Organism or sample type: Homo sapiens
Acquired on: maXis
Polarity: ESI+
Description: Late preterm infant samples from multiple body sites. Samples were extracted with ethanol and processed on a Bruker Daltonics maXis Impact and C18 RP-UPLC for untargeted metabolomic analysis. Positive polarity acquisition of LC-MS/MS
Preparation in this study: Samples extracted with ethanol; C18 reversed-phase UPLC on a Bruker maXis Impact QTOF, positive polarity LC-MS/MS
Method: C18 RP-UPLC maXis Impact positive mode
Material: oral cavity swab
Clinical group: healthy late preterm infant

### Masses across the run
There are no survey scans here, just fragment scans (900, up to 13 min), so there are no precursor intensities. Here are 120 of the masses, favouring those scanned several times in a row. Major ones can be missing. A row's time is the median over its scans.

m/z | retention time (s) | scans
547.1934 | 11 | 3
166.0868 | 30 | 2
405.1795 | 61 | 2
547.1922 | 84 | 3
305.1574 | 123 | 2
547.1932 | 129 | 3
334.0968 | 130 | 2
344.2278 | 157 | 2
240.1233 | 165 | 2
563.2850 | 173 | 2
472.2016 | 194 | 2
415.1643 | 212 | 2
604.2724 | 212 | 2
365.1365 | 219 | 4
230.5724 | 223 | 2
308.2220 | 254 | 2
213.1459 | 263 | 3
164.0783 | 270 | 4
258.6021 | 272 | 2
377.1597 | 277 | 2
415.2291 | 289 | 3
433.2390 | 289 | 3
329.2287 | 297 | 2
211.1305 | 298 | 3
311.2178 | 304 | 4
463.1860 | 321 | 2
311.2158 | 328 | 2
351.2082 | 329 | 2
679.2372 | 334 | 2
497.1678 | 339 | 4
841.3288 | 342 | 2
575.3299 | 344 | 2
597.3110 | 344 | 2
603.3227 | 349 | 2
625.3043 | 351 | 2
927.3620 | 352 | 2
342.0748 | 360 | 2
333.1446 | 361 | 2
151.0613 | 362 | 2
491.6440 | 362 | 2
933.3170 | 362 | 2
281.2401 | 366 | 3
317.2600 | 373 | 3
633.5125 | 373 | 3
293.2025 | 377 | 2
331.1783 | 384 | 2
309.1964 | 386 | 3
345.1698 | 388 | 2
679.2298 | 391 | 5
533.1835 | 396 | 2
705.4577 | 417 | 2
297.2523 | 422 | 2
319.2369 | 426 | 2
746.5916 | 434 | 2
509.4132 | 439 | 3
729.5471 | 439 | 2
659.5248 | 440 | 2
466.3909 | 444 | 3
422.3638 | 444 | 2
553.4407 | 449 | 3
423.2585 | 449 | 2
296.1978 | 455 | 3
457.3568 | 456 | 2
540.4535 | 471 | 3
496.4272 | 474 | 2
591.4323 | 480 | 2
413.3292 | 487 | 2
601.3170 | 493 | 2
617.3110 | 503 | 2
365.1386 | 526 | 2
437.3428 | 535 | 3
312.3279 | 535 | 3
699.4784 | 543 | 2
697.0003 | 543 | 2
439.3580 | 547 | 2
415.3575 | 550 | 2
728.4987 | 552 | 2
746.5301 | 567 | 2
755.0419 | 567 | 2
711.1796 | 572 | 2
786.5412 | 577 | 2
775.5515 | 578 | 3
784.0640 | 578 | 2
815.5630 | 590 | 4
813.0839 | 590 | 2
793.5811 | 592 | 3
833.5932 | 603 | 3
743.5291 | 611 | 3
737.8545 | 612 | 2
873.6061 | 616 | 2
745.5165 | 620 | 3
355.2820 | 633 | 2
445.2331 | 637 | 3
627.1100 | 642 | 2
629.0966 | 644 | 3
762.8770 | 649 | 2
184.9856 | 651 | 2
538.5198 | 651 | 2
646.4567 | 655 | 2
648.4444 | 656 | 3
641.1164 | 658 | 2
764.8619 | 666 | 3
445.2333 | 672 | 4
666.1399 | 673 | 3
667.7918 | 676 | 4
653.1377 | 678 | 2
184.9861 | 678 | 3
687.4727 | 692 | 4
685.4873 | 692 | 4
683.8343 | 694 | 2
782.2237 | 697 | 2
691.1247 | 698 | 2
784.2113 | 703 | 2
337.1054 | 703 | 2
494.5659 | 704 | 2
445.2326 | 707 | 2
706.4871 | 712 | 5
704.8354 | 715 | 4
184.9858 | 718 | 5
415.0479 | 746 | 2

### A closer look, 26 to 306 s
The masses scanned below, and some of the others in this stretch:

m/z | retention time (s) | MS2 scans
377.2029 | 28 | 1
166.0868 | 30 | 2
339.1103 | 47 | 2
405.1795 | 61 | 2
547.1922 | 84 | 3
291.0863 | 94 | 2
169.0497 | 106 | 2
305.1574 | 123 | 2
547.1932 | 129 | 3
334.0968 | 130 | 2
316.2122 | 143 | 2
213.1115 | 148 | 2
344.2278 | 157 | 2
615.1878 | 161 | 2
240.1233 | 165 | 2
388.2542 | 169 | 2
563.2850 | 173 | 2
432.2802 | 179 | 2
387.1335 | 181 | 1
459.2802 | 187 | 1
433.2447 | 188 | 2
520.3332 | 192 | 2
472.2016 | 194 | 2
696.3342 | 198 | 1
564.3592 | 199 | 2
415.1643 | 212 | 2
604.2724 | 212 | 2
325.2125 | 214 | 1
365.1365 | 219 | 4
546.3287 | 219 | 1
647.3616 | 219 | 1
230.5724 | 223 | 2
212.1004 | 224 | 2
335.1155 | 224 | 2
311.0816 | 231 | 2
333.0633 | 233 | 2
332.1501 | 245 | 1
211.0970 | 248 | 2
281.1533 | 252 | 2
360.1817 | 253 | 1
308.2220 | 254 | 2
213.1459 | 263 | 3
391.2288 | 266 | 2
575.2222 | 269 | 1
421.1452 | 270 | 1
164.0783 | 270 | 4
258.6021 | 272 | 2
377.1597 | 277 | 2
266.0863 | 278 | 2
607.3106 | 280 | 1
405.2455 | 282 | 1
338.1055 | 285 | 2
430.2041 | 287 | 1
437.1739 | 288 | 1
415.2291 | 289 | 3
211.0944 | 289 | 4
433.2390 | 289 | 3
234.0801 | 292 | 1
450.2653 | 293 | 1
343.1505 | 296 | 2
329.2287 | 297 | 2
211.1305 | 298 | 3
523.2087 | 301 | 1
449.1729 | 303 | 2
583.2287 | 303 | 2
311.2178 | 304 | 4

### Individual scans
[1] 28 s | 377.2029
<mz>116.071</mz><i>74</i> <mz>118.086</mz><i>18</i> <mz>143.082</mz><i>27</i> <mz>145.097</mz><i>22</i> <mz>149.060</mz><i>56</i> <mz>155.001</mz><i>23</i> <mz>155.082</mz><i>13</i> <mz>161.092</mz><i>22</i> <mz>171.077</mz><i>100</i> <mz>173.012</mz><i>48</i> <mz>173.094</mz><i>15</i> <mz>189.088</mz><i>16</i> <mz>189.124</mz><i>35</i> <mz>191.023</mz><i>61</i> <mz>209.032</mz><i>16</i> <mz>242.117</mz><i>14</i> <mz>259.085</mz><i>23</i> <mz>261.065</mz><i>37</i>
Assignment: C15H29N4O7+; most likely C15H28N4O7 as [M+H]+. No structure assigned.
Candidates for C15H28N4O7 [M+H]+, with the chance of each:
  0.10 CC(NC(=O)C(NC(=O)C(N)CO)C(C)O)C(=O)NC(C(=O)O)C(C)C (in silico)
  0.05 CC(NC(=O)C(CO)NC(=O)C(N)C(C)O)C(=O)NC(C(=O)O)C(C)C (in silico)
  0.85 none of these

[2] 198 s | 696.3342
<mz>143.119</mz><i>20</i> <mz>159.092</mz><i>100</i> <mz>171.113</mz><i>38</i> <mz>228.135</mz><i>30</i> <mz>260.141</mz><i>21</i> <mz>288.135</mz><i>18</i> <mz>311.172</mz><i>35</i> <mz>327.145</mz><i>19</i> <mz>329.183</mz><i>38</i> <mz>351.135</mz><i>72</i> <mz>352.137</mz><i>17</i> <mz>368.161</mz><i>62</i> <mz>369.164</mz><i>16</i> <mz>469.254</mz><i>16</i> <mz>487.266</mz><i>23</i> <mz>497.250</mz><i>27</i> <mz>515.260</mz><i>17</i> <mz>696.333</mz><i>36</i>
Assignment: Tentatively CC(NC(=O)C(N)C(C)C)C(=O)NCC(=O)NC(C(=O)NC(Cc1c[nH]c2ccccc12)C(=O)NC(Cc1ccc(O)cc1)C(=O)O)C(C)O or a related isomer (C34H45N7O9, [M+H]+).
Candidates for C34H45N7O9 [M+H]+, with the chance of each:
  0.41 CC(NC(=O)C(N)C(C)C)C(=O)NCC(=O)NC(C(=O)NC(Cc1c[nH]c2ccccc12)C(=O)NC(Cc1ccc(O)cc1)C(=O)O)C(C)O
  0.59 none of these

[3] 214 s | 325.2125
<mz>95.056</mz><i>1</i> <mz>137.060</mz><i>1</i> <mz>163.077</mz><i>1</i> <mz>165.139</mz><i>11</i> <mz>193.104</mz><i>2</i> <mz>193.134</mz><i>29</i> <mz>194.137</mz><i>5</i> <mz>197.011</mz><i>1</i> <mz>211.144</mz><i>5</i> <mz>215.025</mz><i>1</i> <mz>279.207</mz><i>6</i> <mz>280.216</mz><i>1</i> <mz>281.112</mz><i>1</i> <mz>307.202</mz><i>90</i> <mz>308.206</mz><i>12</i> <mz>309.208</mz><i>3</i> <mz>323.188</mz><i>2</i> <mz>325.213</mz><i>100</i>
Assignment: Losses from the precursor: H2O to 307.202. C17H29N2O4+; most likely C17H28N2O4 as [M+H]+. No structure assigned.

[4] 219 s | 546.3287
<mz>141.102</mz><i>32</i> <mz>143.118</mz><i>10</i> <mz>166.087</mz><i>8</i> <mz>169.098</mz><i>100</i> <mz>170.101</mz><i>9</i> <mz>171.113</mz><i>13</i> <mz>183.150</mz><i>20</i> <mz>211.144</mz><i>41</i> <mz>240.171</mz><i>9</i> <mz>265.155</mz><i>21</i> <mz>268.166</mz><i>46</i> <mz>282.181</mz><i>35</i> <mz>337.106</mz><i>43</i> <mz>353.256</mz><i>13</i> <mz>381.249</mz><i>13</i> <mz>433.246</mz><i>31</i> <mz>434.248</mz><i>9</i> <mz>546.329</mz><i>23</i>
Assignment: Fragment formulas: 268.166 C13H22N3O3+, 169.098 C8H13N2O2+. Tentatively CCC(C)C(N)C(=O)N1CCCC1C(=O)NC(C)C(=O)NC(C(=O)NC(Cc1ccccc1)C(=O)O)C(C)C or a related isomer (C28H43N5O6, [M+H]+).
Candidates for C28H43N5O6 [M+H]+, with the chance of each:
  0.41 CCC(C)C(N)C(=O)N1CCCC1C(=O)NC(C)C(=O)NC(C(=O)NC(Cc1ccccc1)C(=O)O)C(C)C
  0.04 CC(C)CC(N)C(=O)N1CCCC1C(=O)NC(C)C(=O)NC(C(=O)NC(Cc1ccccc1)C(=O)O)C(C)C (in silico)
  0.55 none of these

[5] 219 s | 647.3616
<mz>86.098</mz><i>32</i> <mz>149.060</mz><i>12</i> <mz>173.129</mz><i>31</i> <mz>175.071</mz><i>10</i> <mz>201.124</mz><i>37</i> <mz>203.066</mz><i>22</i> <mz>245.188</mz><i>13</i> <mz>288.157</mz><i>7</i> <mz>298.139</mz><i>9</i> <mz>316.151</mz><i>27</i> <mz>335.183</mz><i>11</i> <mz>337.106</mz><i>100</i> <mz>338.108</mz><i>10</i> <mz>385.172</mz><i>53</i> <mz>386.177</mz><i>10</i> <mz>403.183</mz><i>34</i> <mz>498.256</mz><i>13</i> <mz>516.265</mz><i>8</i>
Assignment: Tentatively CCC(C)C(NC(=O)C(CC(=O)O)NC(=O)C(N)CO)C(=O)NC(CO)C(=O)NC(CC(C)C)C(=O)NC(CC(C)C)C(=O)O or a related isomer (C28H50N6O11, [M+H]+).
Candidates for C28H50N6O11 [M+H]+, with the chance of each:
  0.19 CCC(C)C(NC(=O)C(CC(=O)O)NC(=O)C(N)CO)C(=O)NC(CO)C(=O)NC(CC(C)C)C(=O)NC(CC(C)C)C(=O)O
  0.81 none of these

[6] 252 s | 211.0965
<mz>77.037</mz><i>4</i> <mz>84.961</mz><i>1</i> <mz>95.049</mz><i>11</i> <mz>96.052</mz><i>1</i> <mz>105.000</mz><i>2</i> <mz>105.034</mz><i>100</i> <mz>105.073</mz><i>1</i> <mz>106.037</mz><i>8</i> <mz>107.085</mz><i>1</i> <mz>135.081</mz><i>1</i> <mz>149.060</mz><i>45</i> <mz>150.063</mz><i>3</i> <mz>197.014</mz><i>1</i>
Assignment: [M+H]+ of C11H14O4, probably 2-(2-Hydroxyethoxy)ethyl benzoate, O=C(OCCOCCO)c1ccccc1. Likely class: Benzene and substituted derivatives.
Candidates for C11H14O4 [M+H]+, with the chance of each:
  0.75 2-(2-Hydroxyethoxy)ethyl benzoate, O=C(OCCOCCO)c1ccccc1
  0.25 none of these

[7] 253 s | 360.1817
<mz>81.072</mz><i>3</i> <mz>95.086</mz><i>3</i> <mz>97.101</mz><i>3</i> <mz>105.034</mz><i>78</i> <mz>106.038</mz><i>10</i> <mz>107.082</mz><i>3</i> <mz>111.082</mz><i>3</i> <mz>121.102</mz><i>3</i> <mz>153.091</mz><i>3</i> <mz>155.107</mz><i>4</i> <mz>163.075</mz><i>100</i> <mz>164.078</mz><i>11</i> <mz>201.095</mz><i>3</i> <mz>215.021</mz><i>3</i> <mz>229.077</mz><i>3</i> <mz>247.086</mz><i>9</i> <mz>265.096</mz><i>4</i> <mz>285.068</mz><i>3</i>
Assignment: Tentatively Di(propylene glycol) dibenzoate, CC(COCC(C)OC(=O)c1ccccc1)OC(=O)c1ccccc1 (C20H22O5, [M+NH4]+).
Candidates for C20H22O5 [M+NH4]+, with the chance of each:
  0.61 Di(propylene glycol) dibenzoate, CC(COCC(C)OC(=O)c1ccccc1)OC(=O)c1ccccc1
  0.14 2-(2-benzoyloxypropoxy)propyl benzoate, CC(COC(=O)c1ccccc1)OCC(C)OC(=O)c1ccccc1
  0.06 2-(1-benzoyloxypropan-2-yloxy)propyl benzoate, CC(COC(=O)c1ccccc1)OC(C)COC(=O)c1ccccc1
  0.04 3-(3-benzoyloxypropoxy)propyl benzoate, O=C(OCCCOCCCOC(=O)c1ccccc1)c1ccccc1
  0.15 none of these

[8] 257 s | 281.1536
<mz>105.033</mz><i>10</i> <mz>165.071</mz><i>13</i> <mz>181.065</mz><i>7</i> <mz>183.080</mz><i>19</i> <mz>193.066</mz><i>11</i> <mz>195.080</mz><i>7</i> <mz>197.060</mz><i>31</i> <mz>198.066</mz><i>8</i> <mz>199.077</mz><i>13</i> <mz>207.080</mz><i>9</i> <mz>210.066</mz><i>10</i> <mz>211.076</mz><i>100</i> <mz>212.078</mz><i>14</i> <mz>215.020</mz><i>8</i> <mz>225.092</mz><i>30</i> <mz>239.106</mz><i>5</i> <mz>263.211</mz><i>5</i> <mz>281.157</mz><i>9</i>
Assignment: Losses from the precursor: C4H8 to 225.092. C19H21O2+; most likely C19H20O2 as [M+H]+. No structure assigned.

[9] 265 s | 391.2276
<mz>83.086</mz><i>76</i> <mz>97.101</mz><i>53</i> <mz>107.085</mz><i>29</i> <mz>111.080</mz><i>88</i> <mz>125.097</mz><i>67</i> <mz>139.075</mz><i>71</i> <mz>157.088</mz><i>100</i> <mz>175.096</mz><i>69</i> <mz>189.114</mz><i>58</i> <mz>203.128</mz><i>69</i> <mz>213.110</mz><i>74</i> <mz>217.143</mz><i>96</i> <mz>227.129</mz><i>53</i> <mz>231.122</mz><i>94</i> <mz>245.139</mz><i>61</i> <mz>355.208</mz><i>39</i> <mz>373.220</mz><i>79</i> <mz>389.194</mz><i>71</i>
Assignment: Losses from the precursor: H2O to 373.220, 2 H2O to 355.208. Best ion formula, uncertain: C19H35O8+.

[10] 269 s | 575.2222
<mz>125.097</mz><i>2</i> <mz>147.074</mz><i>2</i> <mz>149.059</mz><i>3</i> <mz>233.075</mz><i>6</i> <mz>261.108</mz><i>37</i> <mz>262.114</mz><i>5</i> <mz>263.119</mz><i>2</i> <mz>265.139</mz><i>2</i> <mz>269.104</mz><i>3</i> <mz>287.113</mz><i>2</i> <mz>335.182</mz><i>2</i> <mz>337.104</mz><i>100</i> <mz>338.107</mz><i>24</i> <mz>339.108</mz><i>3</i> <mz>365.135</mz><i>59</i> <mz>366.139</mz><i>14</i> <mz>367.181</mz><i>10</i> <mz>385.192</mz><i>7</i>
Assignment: Best ion formula, uncertain: C31H36NaO9+.

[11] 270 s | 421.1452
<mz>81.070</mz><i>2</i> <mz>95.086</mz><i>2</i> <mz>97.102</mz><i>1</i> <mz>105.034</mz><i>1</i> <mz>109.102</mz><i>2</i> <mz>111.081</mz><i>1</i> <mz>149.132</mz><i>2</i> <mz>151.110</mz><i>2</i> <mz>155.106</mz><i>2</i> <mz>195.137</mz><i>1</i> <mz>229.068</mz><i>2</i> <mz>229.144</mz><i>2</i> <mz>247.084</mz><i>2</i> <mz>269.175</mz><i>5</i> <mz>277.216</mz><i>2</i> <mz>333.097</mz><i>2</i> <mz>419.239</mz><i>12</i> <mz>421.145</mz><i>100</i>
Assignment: Best ion formula, uncertain: C19H26NaO9+. A better scan would help confirm this.

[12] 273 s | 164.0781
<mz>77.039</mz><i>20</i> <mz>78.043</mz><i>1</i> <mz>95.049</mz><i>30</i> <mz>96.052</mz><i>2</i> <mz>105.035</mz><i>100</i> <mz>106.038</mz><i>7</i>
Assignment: Composition C10H11O2+; not identified further. The selected precursor is its M+1 isotope peak.

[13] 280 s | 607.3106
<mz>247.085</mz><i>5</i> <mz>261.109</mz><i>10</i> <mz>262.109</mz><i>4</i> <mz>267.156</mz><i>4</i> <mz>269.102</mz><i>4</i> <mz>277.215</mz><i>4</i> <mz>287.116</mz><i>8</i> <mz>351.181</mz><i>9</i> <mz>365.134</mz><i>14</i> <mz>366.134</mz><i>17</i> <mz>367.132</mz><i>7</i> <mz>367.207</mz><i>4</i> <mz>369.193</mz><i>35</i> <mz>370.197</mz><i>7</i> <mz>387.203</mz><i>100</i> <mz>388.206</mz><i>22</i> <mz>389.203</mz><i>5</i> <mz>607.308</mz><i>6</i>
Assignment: Best ion formula, uncertain: C33H43N4O7+. A better scan would help confirm this.

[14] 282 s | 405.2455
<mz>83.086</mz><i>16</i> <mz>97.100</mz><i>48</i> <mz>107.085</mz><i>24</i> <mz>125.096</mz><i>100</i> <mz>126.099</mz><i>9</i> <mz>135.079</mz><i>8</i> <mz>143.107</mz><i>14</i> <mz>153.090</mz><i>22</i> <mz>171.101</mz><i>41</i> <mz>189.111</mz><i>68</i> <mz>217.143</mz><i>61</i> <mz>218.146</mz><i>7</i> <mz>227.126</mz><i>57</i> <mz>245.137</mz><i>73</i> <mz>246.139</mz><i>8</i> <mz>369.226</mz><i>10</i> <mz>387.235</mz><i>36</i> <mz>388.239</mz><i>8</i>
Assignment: Losses from the precursor: H2O to 387.235, 2 H2O to 369.226. Best ion formula, uncertain: C20H37O8+.

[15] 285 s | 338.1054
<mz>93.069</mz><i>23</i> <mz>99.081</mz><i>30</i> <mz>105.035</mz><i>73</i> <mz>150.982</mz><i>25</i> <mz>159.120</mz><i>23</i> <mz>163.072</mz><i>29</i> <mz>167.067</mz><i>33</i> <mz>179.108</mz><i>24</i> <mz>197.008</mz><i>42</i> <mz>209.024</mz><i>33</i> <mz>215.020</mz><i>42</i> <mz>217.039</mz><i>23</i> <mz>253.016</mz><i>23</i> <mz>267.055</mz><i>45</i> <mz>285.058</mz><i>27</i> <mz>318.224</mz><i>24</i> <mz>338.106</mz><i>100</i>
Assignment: Best ion formula, uncertain: C18H18NaO5+. The selected precursor is its M+1 isotope peak.

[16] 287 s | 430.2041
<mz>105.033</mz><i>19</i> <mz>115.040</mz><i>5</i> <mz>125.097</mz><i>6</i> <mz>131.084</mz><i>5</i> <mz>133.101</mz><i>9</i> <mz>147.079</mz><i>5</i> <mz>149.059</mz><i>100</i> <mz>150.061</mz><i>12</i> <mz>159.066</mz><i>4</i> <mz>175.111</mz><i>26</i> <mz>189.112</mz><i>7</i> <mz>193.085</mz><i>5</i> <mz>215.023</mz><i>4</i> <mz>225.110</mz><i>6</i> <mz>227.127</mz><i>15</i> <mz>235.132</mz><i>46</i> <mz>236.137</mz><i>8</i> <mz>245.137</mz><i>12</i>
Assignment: Losses from the precursor: C8H13NO5 to 227.127. C20H32NO9+; most likely C20H28O9 as [M+NH4]+. No structure assigned. Likely class: Benzene and substituted derivatives.

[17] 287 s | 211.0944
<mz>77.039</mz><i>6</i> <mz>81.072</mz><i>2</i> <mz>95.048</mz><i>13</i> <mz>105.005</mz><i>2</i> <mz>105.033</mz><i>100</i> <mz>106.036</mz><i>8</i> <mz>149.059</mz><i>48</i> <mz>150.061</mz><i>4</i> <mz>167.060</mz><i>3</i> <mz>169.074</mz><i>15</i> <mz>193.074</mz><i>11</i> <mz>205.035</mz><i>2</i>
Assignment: Peaks explained: 149.059 C9H9O2+, 105.033 C7H5O+. [M+H]+ of C11H14O4, probably 2-(2-Hydroxyethoxy)ethyl benzoate, O=C(OCCOCCO)c1ccccc1.
Candidates for C11H14O4 [M+H]+, with the chance of each:
  0.73 2-(2-Hydroxyethoxy)ethyl benzoate, O=C(OCCOCCO)c1ccccc1
  0.27 none of these

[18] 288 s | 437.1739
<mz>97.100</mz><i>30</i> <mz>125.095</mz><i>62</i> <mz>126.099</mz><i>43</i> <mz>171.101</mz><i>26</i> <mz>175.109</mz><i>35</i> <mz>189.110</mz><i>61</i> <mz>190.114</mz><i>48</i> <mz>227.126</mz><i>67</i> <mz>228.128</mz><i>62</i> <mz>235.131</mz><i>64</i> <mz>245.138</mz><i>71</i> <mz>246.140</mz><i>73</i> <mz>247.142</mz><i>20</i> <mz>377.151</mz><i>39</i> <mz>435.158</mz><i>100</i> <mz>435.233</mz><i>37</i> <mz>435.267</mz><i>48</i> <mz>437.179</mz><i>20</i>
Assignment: Losses from the precursor: C2H4O2 to 377.151. Best ion formula, uncertain: C20H30NaO9+. A better scan would help confirm this.

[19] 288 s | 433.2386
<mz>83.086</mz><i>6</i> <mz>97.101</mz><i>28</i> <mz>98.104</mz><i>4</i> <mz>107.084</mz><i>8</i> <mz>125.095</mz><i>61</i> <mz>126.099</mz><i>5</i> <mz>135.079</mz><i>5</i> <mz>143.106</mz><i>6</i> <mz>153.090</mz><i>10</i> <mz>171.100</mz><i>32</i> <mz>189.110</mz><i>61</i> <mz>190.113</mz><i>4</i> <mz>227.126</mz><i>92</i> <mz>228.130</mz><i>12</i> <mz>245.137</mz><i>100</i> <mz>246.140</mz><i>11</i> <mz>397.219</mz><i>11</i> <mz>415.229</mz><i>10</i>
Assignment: Losses from the precursor: H2O to 415.229, 2 H2O to 397.219. Best ion formula, uncertain: C21H37O9+.

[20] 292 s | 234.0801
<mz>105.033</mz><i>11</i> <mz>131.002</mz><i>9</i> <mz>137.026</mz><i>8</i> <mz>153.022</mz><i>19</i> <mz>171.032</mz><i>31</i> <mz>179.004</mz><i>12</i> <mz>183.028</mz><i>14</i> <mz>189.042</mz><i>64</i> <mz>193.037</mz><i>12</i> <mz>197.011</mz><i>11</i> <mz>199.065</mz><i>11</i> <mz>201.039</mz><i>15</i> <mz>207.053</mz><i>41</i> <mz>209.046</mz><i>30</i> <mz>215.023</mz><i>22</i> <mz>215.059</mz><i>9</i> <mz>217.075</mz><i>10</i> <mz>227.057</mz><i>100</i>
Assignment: Reads as metal adduct ion.

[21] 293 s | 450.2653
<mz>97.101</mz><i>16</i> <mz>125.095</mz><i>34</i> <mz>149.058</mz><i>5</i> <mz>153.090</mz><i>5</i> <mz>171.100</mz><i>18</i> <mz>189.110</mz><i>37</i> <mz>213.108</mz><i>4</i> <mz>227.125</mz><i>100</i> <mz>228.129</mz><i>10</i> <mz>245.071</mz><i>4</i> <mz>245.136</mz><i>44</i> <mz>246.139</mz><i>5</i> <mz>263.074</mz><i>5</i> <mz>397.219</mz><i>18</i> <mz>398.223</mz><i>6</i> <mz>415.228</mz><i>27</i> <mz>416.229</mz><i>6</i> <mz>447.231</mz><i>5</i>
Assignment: Losses from the precursor: H2O + NH3 to 415.228. Composition C21H40NO9+; not identified further.

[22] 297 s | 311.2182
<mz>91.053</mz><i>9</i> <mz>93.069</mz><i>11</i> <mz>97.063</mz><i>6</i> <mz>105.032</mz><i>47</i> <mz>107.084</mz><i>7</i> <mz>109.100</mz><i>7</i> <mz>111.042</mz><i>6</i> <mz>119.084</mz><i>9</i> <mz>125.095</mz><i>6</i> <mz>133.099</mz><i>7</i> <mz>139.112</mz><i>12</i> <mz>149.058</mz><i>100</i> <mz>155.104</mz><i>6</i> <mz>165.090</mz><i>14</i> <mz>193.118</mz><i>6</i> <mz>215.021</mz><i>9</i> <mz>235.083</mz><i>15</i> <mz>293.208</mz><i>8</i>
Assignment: Assigned ions: 165.090 C10H13O2+, 139.112 C9H15O+, 105.032 C7H5O+. C18H31O4+; most likely C18H30O4 as [M+H]+. No structure assigned. Some main peaks are unassigned, so the spectrum may be mixed.

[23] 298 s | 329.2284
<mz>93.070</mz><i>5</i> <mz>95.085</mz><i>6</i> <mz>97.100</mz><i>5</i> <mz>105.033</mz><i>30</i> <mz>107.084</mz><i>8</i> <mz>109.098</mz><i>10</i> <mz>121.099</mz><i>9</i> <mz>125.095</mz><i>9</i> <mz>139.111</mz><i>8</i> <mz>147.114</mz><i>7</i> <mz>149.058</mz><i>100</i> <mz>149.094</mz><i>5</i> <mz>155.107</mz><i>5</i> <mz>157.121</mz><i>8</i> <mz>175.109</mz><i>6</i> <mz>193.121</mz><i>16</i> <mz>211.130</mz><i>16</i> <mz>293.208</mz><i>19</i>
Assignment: Losses from the precursor: 2 H2O to 293.208. Composition C18H33O5+; not identified further. Another ion of the same compound would help confirm this. Some main peaks are unassigned, so the spectrum may be mixed.

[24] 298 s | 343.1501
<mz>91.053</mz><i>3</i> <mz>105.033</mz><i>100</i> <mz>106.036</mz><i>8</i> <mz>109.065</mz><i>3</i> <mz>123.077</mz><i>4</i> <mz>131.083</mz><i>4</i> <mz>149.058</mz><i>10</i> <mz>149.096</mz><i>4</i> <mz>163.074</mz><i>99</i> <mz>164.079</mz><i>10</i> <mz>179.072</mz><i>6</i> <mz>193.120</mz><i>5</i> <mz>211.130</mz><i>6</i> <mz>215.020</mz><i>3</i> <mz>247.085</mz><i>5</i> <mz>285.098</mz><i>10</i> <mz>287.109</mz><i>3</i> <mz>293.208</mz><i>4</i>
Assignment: Tentatively Di(propylene glycol) dibenzoate, CC(COCC(C)OC(=O)c1ccccc1)OC(=O)c1ccccc1 or a related isomer (C20H22O5, [M+H]+). A better scan would help confirm this.
Candidates for C20H22O5 [M+H]+, with the chance of each:
  0.40 Di(propylene glycol) dibenzoate, CC(COCC(C)OC(=O)c1ccccc1)OC(=O)c1ccccc1
  0.03 3-(2-benzoyloxypropoxy)propyl benzoate, CC(COCCCOC(=O)c1ccccc1)OC(=O)c1ccccc1
  0.03 2-(2-benzoyloxypropoxy)propyl benzoate, CC(COC(=O)c1ccccc1)OCC(C)OC(=O)c1ccccc1
  0.54 none of these

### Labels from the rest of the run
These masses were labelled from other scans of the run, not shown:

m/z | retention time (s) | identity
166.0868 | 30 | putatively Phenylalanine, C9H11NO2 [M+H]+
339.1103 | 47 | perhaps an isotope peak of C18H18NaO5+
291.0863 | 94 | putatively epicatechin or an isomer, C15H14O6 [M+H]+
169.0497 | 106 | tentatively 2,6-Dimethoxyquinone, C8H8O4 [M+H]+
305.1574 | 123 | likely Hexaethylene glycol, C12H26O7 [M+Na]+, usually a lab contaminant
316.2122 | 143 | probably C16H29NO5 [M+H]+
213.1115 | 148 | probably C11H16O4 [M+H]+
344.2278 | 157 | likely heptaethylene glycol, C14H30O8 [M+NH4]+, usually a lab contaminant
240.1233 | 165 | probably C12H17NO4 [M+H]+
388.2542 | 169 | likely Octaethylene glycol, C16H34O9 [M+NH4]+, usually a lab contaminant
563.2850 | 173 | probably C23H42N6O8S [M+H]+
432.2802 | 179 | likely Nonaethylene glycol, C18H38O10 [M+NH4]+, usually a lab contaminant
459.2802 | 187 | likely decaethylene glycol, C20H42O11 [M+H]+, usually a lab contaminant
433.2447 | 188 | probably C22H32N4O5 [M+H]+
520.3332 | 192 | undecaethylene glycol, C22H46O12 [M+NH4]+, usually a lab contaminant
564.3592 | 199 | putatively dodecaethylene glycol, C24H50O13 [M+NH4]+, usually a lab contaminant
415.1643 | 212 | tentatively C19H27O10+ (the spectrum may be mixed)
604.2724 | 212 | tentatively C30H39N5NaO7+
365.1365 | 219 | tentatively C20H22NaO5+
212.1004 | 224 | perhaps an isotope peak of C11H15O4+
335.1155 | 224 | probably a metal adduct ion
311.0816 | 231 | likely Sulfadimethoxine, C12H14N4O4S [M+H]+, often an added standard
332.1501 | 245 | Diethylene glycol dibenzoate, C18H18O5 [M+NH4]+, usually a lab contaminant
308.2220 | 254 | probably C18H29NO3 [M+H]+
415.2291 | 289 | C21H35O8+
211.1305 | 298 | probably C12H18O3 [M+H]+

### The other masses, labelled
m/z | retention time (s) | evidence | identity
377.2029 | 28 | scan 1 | probably C15H28N4O7 [M+H]+
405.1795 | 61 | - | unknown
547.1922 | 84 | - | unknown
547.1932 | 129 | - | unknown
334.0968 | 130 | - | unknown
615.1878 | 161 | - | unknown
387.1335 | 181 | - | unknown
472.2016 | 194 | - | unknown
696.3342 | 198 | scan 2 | tentatively CC(NC(=O)C(N)C(C)C)C(=O)NCC(=O)NC(C(=O)NC(Cc1c[nH]c2ccccc12)C(=O)NC(Cc1ccc(O)cc1)C(=O)O)C(C)O or an isomer, C34H45N7O9 [M+H]+
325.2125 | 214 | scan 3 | probably C17H28N2O4 [M+H]+
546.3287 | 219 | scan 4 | tentatively CCC(C)C(N)C(=O)N1CCCC1C(=O)NC(C)C(=O)NC(C(=O)NC(Cc1ccccc1)C(=O)O)C(C)C or an isomer, C28H43N5O6 [M+H]+
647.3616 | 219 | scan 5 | tentatively CCC(C)C(NC(=O)C(CC(=O)O)NC(=O)C(N)CO)C(=O)NC(CO)C(=O)NC(CC(C)C)C(=O)NC(CC(C)C)C(=O)O or an isomer, C28H50N6O11 [M+H]+
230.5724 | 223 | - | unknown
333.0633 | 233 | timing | probably [M+Na]+ of the molecule that gives 311.0816 (likely Sulfadimethoxine), often an added standard
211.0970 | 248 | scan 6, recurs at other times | likely 2-(2-Hydroxyethoxy)ethyl benzoate, C11H14O4 [M+H]+, usually a lab contaminant (perhaps background, or a peak's tail)
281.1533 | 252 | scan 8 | probably C19H20O2 [M+H]+
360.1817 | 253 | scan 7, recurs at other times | tentatively Di(propylene glycol) dibenzoate, C20H22O5 [M+NH4]+, usually a lab contaminant (perhaps background, or a peak's tail)
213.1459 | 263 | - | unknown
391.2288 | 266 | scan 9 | tentatively C19H35O8+
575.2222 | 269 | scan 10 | tentatively C31H36NaO9+
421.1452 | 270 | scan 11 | tentatively C19H26NaO9+
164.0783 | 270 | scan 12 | perhaps an isotope peak of C10H11O2+
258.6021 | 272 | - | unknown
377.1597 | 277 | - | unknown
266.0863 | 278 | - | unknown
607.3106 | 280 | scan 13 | tentatively C33H43N4O7+
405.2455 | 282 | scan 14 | tentatively C20H37O8+
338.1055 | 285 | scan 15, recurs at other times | perhaps an isotope peak of C18H18NaO5+ (perhaps background, or a peak's tail)
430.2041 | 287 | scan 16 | probably C20H28O9 [M+NH4]+
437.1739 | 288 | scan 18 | tentatively C20H30NaO9+
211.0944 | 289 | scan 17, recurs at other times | likely 2-(2-Hydroxyethoxy)ethyl benzoate, C11H14O4 [M+H]+, usually a lab contaminant (perhaps background, or a peak's tail)
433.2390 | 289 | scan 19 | tentatively C21H37O9+
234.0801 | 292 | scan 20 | probably a metal adduct ion
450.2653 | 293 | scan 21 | probably C21H40NO9+
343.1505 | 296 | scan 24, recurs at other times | tentatively Di(propylene glycol) dibenzoate or an isomer, C20H22O5 [M+H]+, usually a lab contaminant (perhaps background, or a peak's tail)
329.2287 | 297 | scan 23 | probably C18H33O5+ (the spectrum may be mixed)
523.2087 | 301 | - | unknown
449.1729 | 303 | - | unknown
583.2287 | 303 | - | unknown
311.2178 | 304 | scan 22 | probably C18H30O4 [M+H]+ (the spectrum may be mixed)

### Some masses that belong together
- At 231 s, 2 masses probably come from one molecule, likely Sulfadimethoxine (C12H14N4O4S), often an added standard: 311.0816 [M+H]+ and 333.0633 [M+Na]+.